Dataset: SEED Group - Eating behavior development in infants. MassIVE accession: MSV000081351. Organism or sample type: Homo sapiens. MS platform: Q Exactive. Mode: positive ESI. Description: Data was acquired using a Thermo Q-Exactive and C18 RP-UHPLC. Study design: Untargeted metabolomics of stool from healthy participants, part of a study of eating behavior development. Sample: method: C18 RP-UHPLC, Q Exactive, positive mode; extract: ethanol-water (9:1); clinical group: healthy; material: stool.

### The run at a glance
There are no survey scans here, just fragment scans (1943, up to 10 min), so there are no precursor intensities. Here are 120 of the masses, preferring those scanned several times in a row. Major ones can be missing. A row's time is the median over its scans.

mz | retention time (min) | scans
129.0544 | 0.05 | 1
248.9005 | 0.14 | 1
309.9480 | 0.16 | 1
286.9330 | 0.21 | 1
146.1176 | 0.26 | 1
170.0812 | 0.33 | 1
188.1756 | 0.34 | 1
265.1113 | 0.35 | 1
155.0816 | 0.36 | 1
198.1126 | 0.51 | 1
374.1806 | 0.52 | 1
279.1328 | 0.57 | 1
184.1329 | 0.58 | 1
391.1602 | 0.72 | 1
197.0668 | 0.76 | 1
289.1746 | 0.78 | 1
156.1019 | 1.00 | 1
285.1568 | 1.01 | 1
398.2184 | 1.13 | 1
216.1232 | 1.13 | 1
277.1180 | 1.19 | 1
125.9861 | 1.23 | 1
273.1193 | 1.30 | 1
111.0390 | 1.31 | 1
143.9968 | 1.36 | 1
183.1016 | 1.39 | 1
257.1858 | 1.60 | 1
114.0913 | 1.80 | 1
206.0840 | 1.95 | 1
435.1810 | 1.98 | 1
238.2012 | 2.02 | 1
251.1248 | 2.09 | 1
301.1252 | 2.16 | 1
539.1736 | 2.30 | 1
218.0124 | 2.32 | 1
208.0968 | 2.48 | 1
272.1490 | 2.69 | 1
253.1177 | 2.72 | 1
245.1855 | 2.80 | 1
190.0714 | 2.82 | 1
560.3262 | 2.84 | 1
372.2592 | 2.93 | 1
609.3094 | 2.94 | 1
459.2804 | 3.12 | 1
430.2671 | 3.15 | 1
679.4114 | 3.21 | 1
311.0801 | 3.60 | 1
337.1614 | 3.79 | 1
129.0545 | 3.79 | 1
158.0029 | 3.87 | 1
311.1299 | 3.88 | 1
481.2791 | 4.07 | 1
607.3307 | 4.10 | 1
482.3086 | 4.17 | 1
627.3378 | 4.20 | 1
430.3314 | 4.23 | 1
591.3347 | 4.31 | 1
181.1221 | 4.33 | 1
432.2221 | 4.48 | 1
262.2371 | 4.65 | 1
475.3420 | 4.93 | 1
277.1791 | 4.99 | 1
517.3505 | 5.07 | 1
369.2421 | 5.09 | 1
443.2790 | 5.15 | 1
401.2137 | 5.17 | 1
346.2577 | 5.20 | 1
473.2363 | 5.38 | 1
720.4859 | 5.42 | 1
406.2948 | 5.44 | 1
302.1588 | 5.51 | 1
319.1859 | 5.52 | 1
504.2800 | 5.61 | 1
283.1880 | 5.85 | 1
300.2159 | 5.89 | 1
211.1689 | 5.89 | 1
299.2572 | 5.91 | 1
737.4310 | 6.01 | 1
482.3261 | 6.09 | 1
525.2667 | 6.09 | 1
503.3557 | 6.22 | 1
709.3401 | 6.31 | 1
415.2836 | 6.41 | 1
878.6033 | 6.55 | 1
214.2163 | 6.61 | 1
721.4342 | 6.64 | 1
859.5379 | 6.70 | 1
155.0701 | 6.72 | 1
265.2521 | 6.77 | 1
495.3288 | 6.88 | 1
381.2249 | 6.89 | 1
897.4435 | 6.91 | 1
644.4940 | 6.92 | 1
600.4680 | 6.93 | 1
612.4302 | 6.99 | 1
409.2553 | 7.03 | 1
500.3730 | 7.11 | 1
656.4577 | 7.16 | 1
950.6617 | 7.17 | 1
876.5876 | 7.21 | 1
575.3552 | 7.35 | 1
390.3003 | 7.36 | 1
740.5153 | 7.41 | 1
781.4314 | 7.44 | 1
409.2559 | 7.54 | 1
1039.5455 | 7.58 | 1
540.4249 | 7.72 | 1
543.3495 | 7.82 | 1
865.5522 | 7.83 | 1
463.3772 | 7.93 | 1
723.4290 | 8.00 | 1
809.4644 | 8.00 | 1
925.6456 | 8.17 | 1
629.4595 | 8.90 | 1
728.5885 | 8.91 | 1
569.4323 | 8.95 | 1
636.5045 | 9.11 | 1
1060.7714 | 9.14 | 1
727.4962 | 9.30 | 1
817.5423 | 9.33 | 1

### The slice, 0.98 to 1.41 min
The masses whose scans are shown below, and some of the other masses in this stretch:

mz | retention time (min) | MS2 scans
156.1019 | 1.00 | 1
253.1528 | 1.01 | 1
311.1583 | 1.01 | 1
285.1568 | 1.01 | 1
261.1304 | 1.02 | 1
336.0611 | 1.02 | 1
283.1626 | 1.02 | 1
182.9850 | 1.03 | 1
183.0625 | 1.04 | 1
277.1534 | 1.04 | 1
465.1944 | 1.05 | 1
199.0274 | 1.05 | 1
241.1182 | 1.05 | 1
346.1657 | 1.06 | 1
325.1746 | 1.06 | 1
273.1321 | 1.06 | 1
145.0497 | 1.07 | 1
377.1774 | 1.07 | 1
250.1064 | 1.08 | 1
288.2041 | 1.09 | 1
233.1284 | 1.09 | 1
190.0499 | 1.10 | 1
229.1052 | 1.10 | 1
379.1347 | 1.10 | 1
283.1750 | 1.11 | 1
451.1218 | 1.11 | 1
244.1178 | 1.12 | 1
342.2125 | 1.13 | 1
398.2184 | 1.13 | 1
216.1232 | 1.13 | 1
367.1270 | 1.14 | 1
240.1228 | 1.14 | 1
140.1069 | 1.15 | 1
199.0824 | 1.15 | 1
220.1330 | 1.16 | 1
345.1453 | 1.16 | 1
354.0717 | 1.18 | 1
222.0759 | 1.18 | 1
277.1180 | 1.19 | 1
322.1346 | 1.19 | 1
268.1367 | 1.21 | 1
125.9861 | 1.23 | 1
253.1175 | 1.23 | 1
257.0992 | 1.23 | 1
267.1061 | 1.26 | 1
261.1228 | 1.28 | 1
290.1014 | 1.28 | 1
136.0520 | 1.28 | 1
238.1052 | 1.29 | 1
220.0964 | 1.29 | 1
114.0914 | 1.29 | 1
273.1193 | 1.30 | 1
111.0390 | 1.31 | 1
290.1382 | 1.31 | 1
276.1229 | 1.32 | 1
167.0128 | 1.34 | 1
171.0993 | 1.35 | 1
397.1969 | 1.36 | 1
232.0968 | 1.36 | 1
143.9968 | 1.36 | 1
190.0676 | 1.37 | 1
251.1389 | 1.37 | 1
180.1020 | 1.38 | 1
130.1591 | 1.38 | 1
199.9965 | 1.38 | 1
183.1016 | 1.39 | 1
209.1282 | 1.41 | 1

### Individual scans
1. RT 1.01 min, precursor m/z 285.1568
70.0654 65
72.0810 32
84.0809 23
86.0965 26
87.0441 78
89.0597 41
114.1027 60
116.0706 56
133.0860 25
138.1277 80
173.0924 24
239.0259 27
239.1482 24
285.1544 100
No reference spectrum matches. Formula candidates: C12H21N4O4+ 0.22. By mass alone: 138.1277 C9H16N+, 133.0860 C6H13O3+, 116.0706 C5H10NO2+, 89.0597 C4H9O2+, 87.0441 C4H7O2+, 86.0965 C5H12N+, 84.0809 C5H10N+, 72.0810 C4H10N+, 70.0654 C4H8N+.

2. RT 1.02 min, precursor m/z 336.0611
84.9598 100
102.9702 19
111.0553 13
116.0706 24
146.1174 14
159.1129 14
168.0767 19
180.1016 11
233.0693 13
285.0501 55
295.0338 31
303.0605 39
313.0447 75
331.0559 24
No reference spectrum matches. Formula: undetermined. By mass alone: 116.0706 C5H10NO2+, 111.0553 C5H7N2O+.

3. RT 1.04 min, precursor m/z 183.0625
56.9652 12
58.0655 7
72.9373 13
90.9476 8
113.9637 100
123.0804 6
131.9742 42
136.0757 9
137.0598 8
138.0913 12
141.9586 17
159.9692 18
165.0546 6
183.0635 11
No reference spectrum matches. Formula: undetermined.

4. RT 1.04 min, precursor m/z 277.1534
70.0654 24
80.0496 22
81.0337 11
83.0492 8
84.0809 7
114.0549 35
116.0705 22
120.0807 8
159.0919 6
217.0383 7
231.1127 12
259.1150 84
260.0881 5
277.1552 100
Best ion formula, uncertain: C15H21N2O3+. This scan alone may not settle the call. Estimated probability 0.71.
Fragment ions: 277.1552 C15H21N2O3+ (precursor) | 231.1127 C13H15N2O2+ loss of C2H6O | 159.0919 C10H11N2+ | 120.0807 C8H10N+ | 116.0705 C5H10NO2+ | 114.0549 C5H8NO2+ | 84.0809 C5H10N+ | 83.0492 C5H7O+ | 81.0337 C5H5O+ | 80.0496 C5H6N+ | 70.0654 C4H8N+

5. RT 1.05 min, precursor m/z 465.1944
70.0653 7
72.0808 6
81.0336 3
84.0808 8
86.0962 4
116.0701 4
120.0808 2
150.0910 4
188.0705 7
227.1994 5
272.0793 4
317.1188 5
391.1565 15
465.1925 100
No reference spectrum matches. Formula: undetermined. By mass alone: 120.0808 C8H10N+, 116.0701 C5H10NO2+, 86.0962 C5H12N+, 84.0808 C5H10N+, 81.0336 C5H5O+, 72.0808 C4H10N+, 70.0653 C4H8N+.

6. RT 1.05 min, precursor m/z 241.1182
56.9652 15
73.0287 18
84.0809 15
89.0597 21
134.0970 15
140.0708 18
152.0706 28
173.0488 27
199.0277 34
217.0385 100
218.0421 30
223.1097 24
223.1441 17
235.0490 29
Best ion formula, uncertain: C11H17N2O4+. Another ion of the same compound would help confirm this.

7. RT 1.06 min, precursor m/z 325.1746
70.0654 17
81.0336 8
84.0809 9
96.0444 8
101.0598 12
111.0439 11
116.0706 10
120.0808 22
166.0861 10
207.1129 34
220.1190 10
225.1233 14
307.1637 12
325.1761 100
Best ion formula, uncertain: C16H25N2O5+. This spectrum alone may not be enough to confirm it. Estimated probability 0.53.
Fragment ions: 325.1761 C16H25N2O5+ (precursor) | 307.1637 C16H23N2O4+ loss of H2O | 225.1233 C11H17N2O3+ | 220.1190 C9H18NO5+ | 207.1129 C11H15N2O2+ | 166.0861 C9H12NO2+ | 120.0808 C8H10N+ | 116.0706 C5H10NO2+ | 111.0439 C6H7O2+ | 101.0598 C5H9O2+ | 96.0444 C5H6NO+ | 84.0809 C5H10N+ | 81.0336 C5H5O+ | 70.0654 C4H8N+

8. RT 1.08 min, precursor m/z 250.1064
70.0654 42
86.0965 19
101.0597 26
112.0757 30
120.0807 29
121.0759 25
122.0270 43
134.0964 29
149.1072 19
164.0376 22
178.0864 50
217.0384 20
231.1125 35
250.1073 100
Best ion formula, uncertain: C13H16NO4+. Estimated probability 0.59.
Fragment ions: 250.1073 C13H16NO4+ (precursor) | 178.0864 C10H12NO2+ loss of C3H4O2 | 134.0964 C9H12N+ | 120.0807 C8H10N+ | 112.0757 C6H10NO+ | 101.0597 C5H9O2+ | 86.0965 C5H12N+ | 70.0654 C4H8N+

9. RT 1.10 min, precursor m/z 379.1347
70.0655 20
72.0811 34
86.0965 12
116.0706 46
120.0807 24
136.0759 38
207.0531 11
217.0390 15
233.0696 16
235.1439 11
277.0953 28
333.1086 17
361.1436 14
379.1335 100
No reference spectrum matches. Formula: undetermined. By mass alone: 136.0759 C8H10NO+, 120.0807 C8H10N+, 116.0706 C5H10NO2+, 86.0965 C5H12N+, 72.0811 C4H10N+, 70.0655 C4H8N+.

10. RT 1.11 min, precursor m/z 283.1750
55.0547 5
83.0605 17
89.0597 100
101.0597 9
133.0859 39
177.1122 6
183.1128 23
Formula C12H26O7, ion [M+H]+. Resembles Hexaethylene glycol (C(O)COCCOCCOCCOCCOCCO) but not peak for peak; possibly an isomer. Class: Organic oxygen compounds / Organooxygen compounds.
Fragment ions: 177.1122 C8H17O4+ | 133.0859 C6H13O3+ | 89.0597 C4H9O2+

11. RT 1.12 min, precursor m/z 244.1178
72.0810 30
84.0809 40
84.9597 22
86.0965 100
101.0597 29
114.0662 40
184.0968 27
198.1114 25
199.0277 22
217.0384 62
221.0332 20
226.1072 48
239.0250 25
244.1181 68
Ion formula C11H18NO5+; adduct and structure open. Estimated probability 0.92.
Fragment ions: 244.1181 C11H18NO5+ (precursor) | 226.1072 C11H16NO4+ loss of H2O | 198.1114 C10H16NO3+ loss of CH2O2 | 184.0968 C9H14NO3+ loss of C2H4O2 | 101.0597 C5H9O2+ | 86.0965 C5H12N+ | 84.0809 C5H10N+ | 72.0810 C4H10N+

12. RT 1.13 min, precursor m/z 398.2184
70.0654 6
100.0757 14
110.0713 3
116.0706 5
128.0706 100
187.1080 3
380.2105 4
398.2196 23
Best ion formula, uncertain: C21H28N5O3+. Estimated probability 0.64.
Structure candidates for C21H27N5O3 [M+H]+, most likely first: O=C1COCCN1CCN1CCC(Cn2cnc(-c3ccncc3)cc2=O)CC1: 0.05 | O=C1COCCN1CCN1CCC(Cn2nc(-c3ccncc3)ccc2=O)CC1: 0.04 | O=C1COCCN1CCN1CCC(Cn2cnc(-c3cccnc3)cc2=O)CC1: 0.04 | none of these: 0.87
Fragment ions: 398.2196 C21H28N5O3+ (precursor) | 128.0706 C6H10NO2+ | 116.0706 C5H10NO2+ | 100.0757 C5H10NO+ | 70.0654 C4H8N+

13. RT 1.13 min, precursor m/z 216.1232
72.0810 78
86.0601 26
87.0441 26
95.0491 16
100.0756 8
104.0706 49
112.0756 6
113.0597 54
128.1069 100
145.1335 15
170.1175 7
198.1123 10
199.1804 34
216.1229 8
Ion formula C10H18NO4+; adduct and structure open. Estimated probability 1.00.
Fragment ions: 216.1229 C10H18NO4+ (precursor) | 198.1123 C10H16NO3+ loss of H2O | 170.1175 C9H16NO2+ loss of CH2O2 | 128.1069 C7H14NO+ loss of C3H4O3 | 113.0597 C6H9O2+ | 112.0756 C6H10NO+ | 104.0706 C4H10NO2+ | 100.0756 C5H10NO+ | 95.0491 C6H7O+ | 87.0441 C4H7O2+ | 86.0601 C4H8NO+ | 72.0810 C4H10N+

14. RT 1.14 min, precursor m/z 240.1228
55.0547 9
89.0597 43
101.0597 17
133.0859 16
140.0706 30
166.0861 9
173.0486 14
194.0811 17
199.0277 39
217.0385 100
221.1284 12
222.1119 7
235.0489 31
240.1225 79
Best ion formula, uncertain: C12H18NO4+.

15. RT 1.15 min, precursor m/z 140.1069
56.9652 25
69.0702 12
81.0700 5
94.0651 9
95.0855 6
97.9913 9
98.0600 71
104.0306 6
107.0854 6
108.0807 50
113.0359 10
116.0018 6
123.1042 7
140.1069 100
Ion C8H14NO+, likely [M+H]+ of C8H13NO; structure open. Estimated probability 0.92.
Fragment ions: 140.1069 C8H14NO+ (precursor) | 108.0807 C7H10N+ loss of CH4O | 98.0600 C5H8NO+ loss of C3H6 | 95.0855 C7H11+ loss of CH3NO | 94.0651 C6H8N+ loss of C2H6O | 81.0700 C6H9+ loss of C2H5NO | 69.0702 C5H9+ loss of C3H5NO

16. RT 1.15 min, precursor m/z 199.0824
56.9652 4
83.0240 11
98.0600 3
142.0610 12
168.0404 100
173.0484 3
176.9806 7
Ion C7H11N4O3+, likely [M+H]+ of C7H10N4O3; structure open. Estimated probability 0.93.
Structure candidates for C7H10N4O3 [M+H]+, most likely first: 1,9-dimethyl-3,4,5,7-tetrahydropurine-2,6,8-trione, CN1C(=O)NC2C(NC(=O)N2C)C1=O: 0.14 | N,1,3-trimethyl-4-nitropyrazole-5-carboxamide, CNC(=O)c1c([N+](=O)[O-])c(C)nn1C: 0.05 | 2-hydroxy-1,7-dimethyl-3,9-dihydro-2H-purine-6,8-dione, CN1C(=O)c2c([nH]c(=O)n2C)NC1O: 0.04 | 6-amino-N,3-dimethyl-2,4-dioxo-1H-pyrimidine-5-carboxamide, CNC(=O)c1c(N)[nH]c(=O)n(C)c1=O: 0.04 | none of these: 0.73
Fragment ions: 168.0404 C6H6N3O3+ loss of CH5N | 142.0610 C5H8N3O2+ loss of C2H3NO | 83.0240 C3H3N2O+

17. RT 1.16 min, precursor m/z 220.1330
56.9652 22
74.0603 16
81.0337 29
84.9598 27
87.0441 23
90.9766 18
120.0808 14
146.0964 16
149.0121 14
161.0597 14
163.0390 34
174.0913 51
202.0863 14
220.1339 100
Best ion formula, uncertain: C13H18NO2+. Estimated probability 0.84.
Fragment ions: 220.1339 C13H18NO2+ (precursor) | 174.0913 C11H12NO+ loss of C2H6O | 161.0597 C10H9O2+ loss of C3H9N | 146.0964 C10H12N+ loss of C3H6O2 | 120.0808 C8H10N+ | 87.0441 C4H7O2+ | 81.0337 C5H5O+ | 74.0603 C3H8NO+

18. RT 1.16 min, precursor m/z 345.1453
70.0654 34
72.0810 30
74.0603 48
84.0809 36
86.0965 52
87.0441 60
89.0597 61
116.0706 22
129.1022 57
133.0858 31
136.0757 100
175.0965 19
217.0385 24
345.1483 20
[M+H]+ of C18H20N2O5; a weak lead is Tyr-Tyr, NC(Cc1ccc(O)cc1)C(=O)NC(Cc1ccc(O)cc1)C(=O)O or something close to it. Estimated probability 0.54. Likely class: Carboxylic acids and derivatives. This scan alone may not settle the call.
Fragment ions: 345.1483 C18H21N2O5+ (precursor) | 175.0965 C8H15O4+ | 136.0757 C8H10NO+ | 129.1022 C6H13N2O+ | 116.0706 C5H10NO2+ | 87.0441 C4H7O2+ | 86.0965 C5H12N+ | 84.0809 C5H10N+ | 74.0603 C3H8NO+ | 72.0810 C4H10N+ | 70.0654 C4H8N+

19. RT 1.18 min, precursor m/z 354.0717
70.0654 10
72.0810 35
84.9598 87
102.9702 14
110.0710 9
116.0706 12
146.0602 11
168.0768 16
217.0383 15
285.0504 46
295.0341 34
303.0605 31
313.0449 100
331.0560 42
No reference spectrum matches. Formula: undetermined. By mass alone: 116.0706 C5H10NO2+, 110.0710 C5H8N3+, 72.0810 C4H10N+, 70.0654 C4H8N+.

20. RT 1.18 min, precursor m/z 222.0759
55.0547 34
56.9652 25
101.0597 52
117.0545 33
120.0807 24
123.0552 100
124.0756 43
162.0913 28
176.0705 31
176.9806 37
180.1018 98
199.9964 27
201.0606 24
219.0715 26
Ion formula C11H12NO4+; adduct and structure open. This scan alone may not settle the call.

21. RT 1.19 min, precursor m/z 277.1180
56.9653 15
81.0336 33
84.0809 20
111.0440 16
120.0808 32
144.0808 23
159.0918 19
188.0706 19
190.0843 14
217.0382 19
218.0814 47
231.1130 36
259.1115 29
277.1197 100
Ion C14H17N2O4+, likely [M+H]+ of C14H16N2O4; structure open. Estimated probability 0.95.
Fragment ions: 277.1197 C14H17N2O4+ (precursor) | 231.1130 C13H15N2O2+ loss of CH2O2 | 218.0814 C12H12NO3+ loss of C2H5NO | 188.0706 C11H10NO2+ loss of C3H7NO2 | 159.0918 C10H11N2+ | 144.0808 C10H10N+ | 120.0808 C8H10N+ | 111.0440 C6H7O2+ | 84.0809 C5H10N+ | 81.0336 C5H5O+

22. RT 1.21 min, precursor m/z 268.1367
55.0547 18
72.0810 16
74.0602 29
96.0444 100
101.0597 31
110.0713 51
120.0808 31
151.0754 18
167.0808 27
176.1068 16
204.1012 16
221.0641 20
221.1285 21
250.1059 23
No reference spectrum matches. Formula: undetermined. By mass alone: 120.0808 C8H10N+, 101.0597 C5H9O2+, 74.0602 C3H8NO+, 72.0810 C4H10N+, 55.0547 C4H7+.

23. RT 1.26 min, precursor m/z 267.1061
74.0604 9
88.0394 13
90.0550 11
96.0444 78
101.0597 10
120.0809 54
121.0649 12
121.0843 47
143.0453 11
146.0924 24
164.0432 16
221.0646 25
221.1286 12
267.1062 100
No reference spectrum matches. Formula: undetermined. Neutral losses: C2H6O to 221.0646. By mass alone: 143.0453 C5H7N2O3+, 121.0649 C8H9O+, 101.0597 C5H9O2+, 96.0444 C5H6NO+, 90.0550 C3H8NO2+, 88.0394 C3H6NO2+, 74.0604 C3H8NO+.

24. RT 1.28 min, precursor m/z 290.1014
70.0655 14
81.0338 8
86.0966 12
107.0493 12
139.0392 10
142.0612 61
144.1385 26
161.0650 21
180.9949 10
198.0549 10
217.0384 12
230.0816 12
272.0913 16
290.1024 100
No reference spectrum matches. Formula: undetermined. Neutral losses: H2O to 272.0913, C2H4O2 to 230.0816. By mass alone: 139.0392 C7H7O3+, 107.0493 C7H7O+, 86.0966 C5H12N+, 81.0338 C5H5O+, 70.0655 C4H8N+.

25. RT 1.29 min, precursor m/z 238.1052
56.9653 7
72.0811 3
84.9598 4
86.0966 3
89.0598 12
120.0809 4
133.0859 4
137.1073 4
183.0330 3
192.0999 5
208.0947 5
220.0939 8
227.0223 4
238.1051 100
Ion formula C10H17NNaO4+; adduct and structure open. Estimated probability 0.94. Likely class: Carboxylic acids and derivatives. Another ion of the same compound would help confirm this.
Fragment ions: 238.1051 C10H17NNaO4+ (precursor) | 220.0939 C10H15NNaO3+ loss of H2O | 208.0947 C9H15NNaO3+ loss of CH2O | 192.0999 C9H15NNaO2+ loss of CH2O2 | 133.0859 C6H13O3+ | 120.0809 C8H10N+ | 89.0598 C4H9O2+ | 86.0966 C5H12N+ | 72.0811 C4H10N+

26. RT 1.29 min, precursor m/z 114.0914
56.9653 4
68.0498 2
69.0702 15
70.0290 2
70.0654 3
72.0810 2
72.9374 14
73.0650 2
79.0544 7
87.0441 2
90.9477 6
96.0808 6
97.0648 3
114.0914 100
Ion formula C6H12NO+; adduct and structure open. Estimated probability 1.00.
Fragment ions: 114.0914 C6H12NO+ (precursor) | 97.0648 C6H9O+ loss of NH3 | 96.0808 C6H10N+ loss of H2O | 79.0544 C6H7+ loss of H2O + NH3 | 73.0650 C4H9O+ loss of C2H3N | 72.0810 C4H10N+ loss of C2H2O | 70.0654 C4H8N+ loss of C2H4O | 70.0290 C3H4NO+ loss of C3H8 | 69.0702 C5H9+ loss of CH3NO | 68.0498 C4H6N+ loss of C2H6O

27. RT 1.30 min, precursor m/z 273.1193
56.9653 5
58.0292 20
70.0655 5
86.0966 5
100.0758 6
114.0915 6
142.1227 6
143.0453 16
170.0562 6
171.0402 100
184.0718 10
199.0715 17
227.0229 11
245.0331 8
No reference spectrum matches. Formula: undetermined. By mass alone: 143.0453 C5H7N2O3+, 142.1227 C8H16NO+, 114.0915 C6H12NO+, 100.0758 C5H10NO+, 70.0655 C4H8N+, 58.0292 C2H4NO+.

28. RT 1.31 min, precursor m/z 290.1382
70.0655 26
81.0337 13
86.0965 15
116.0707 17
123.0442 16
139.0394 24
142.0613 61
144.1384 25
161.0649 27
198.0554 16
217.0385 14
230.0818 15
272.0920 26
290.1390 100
Best ion formula, uncertain: C16H20NO4+. Estimated probability 0.79.
Fragment ions: 290.1390 C16H20NO4+ (precursor) | 230.0818 C13H12NO3+ loss of C3H8O | 139.0394 C7H7O3+ | 123.0442 C7H7O2+ | 116.0707 C5H10NO2+ | 86.0965 C5H12N+ | 81.0337 C5H5O+ | 70.0655 C4H8N+

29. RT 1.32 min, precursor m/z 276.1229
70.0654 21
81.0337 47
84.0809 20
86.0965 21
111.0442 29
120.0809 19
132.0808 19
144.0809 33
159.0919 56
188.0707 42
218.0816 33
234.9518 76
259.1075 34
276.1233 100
Best ion formula, uncertain: C15H18NO4+. Estimated probability 0.61.
Fragment ions: 276.1233 C15H18NO4+ (precursor) | 218.0816 C12H12NO3+ loss of C3H6O | 188.0707 C11H10NO2+ loss of C4H8O2 | 144.0809 C10H10N+ | 132.0808 C9H10N+ | 120.0809 C8H10N+ | 111.0442 C6H7O2+ | 86.0965 C5H12N+ | 84.0809 C5H10N+ | 81.0337 C5H5O+ | 70.0654 C4H8N+

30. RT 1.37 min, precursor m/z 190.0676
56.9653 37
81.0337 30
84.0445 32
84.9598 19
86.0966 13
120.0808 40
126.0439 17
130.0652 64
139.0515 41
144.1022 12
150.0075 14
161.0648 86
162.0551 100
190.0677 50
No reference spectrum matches. Formula: undetermined. By mass alone: 130.0652 C9H8N+.

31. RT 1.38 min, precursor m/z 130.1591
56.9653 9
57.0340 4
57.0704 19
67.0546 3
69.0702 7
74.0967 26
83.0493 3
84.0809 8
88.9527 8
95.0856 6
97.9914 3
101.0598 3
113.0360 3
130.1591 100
Ion formula C8H20N+; adduct and structure open. Estimated probability 0.99. Likely class: Organonitrogen compounds.
Fragment ions: 130.1591 C8H20N+ (precursor) | 74.0967 C4H12N+ loss of C4H8 | 69.0702 C5H9+ | 57.0704 C4H9+ loss of C4H11N

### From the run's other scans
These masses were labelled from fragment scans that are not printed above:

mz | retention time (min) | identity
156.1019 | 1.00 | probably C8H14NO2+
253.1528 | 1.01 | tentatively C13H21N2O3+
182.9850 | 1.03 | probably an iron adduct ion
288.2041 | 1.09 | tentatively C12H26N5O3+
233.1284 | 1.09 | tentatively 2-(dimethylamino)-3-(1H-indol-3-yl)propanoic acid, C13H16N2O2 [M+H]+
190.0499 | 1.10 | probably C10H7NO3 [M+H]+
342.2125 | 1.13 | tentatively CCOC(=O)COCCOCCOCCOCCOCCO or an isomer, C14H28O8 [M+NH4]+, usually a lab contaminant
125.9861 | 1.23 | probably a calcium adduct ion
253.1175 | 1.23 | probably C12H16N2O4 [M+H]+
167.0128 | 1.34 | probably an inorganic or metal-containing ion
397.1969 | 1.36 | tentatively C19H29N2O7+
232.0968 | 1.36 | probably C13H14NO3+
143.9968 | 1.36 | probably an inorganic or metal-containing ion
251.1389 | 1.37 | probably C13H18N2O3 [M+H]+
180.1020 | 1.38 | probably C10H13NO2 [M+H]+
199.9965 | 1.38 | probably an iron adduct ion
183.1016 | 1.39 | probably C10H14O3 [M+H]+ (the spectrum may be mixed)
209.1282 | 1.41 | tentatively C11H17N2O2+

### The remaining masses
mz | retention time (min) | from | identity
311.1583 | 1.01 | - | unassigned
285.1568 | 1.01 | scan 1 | unassigned
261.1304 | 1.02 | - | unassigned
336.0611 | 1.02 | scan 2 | unassigned
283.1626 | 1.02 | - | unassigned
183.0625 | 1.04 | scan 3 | unassigned
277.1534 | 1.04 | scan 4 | tentatively C15H21N2O3+
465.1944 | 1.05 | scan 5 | unassigned
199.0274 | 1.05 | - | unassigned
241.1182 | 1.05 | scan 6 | tentatively C11H17N2O4+
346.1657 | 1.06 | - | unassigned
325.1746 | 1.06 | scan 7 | tentatively C16H25N2O5+
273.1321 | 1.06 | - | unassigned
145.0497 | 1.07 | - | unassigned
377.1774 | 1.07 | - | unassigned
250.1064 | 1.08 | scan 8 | tentatively C13H16NO4+
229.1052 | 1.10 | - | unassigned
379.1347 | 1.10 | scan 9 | unassigned
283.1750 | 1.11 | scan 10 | tentatively Hexaethylene glycol or an isomer, C12H26O7 [M+H]+, usually a lab contaminant
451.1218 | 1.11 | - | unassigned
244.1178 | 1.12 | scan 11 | C11H18NO5+
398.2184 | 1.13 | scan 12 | tentatively C21H28N5O3+
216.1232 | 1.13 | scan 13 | C10H18NO4+
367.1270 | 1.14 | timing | probably [M+Na]+ of the molecule that gives 345.1453 (tentatively Tyr-Tyr or an isomer)
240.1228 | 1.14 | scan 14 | tentatively C12H18NO4+
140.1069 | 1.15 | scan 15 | probably C8H13NO [M+H]+
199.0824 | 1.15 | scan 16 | probably C7H10N4O3 [M+H]+
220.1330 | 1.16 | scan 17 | tentatively C13H18NO2+
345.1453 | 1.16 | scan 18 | tentatively Tyr-Tyr or an isomer, C18H20N2O5 [M+H]+
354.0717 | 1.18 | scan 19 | unassigned
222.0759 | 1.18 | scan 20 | probably C11H12NO4+
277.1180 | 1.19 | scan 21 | probably C14H16N2O4 [M+H]+
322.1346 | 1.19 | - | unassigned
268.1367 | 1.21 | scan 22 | unassigned
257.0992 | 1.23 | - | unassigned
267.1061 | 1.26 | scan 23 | unassigned
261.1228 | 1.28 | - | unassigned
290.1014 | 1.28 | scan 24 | unassigned
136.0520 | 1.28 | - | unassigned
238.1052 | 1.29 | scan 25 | probably C10H17NNaO4+
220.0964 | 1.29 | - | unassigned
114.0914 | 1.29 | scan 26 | C6H12NO+
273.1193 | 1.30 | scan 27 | unassigned
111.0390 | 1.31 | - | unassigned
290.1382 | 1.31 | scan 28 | tentatively C16H20NO4+
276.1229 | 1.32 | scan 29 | tentatively C15H18NO4+
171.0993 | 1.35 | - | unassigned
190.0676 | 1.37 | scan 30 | unassigned
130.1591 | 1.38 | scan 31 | C8H20N+

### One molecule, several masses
- At 1.16 min, 2 masses probably come from one molecule, tentatively Tyr-Tyr or an isomer (C18H20N2O5): 345.1453 [M+H]+ and 367.1270 [M+Na]+.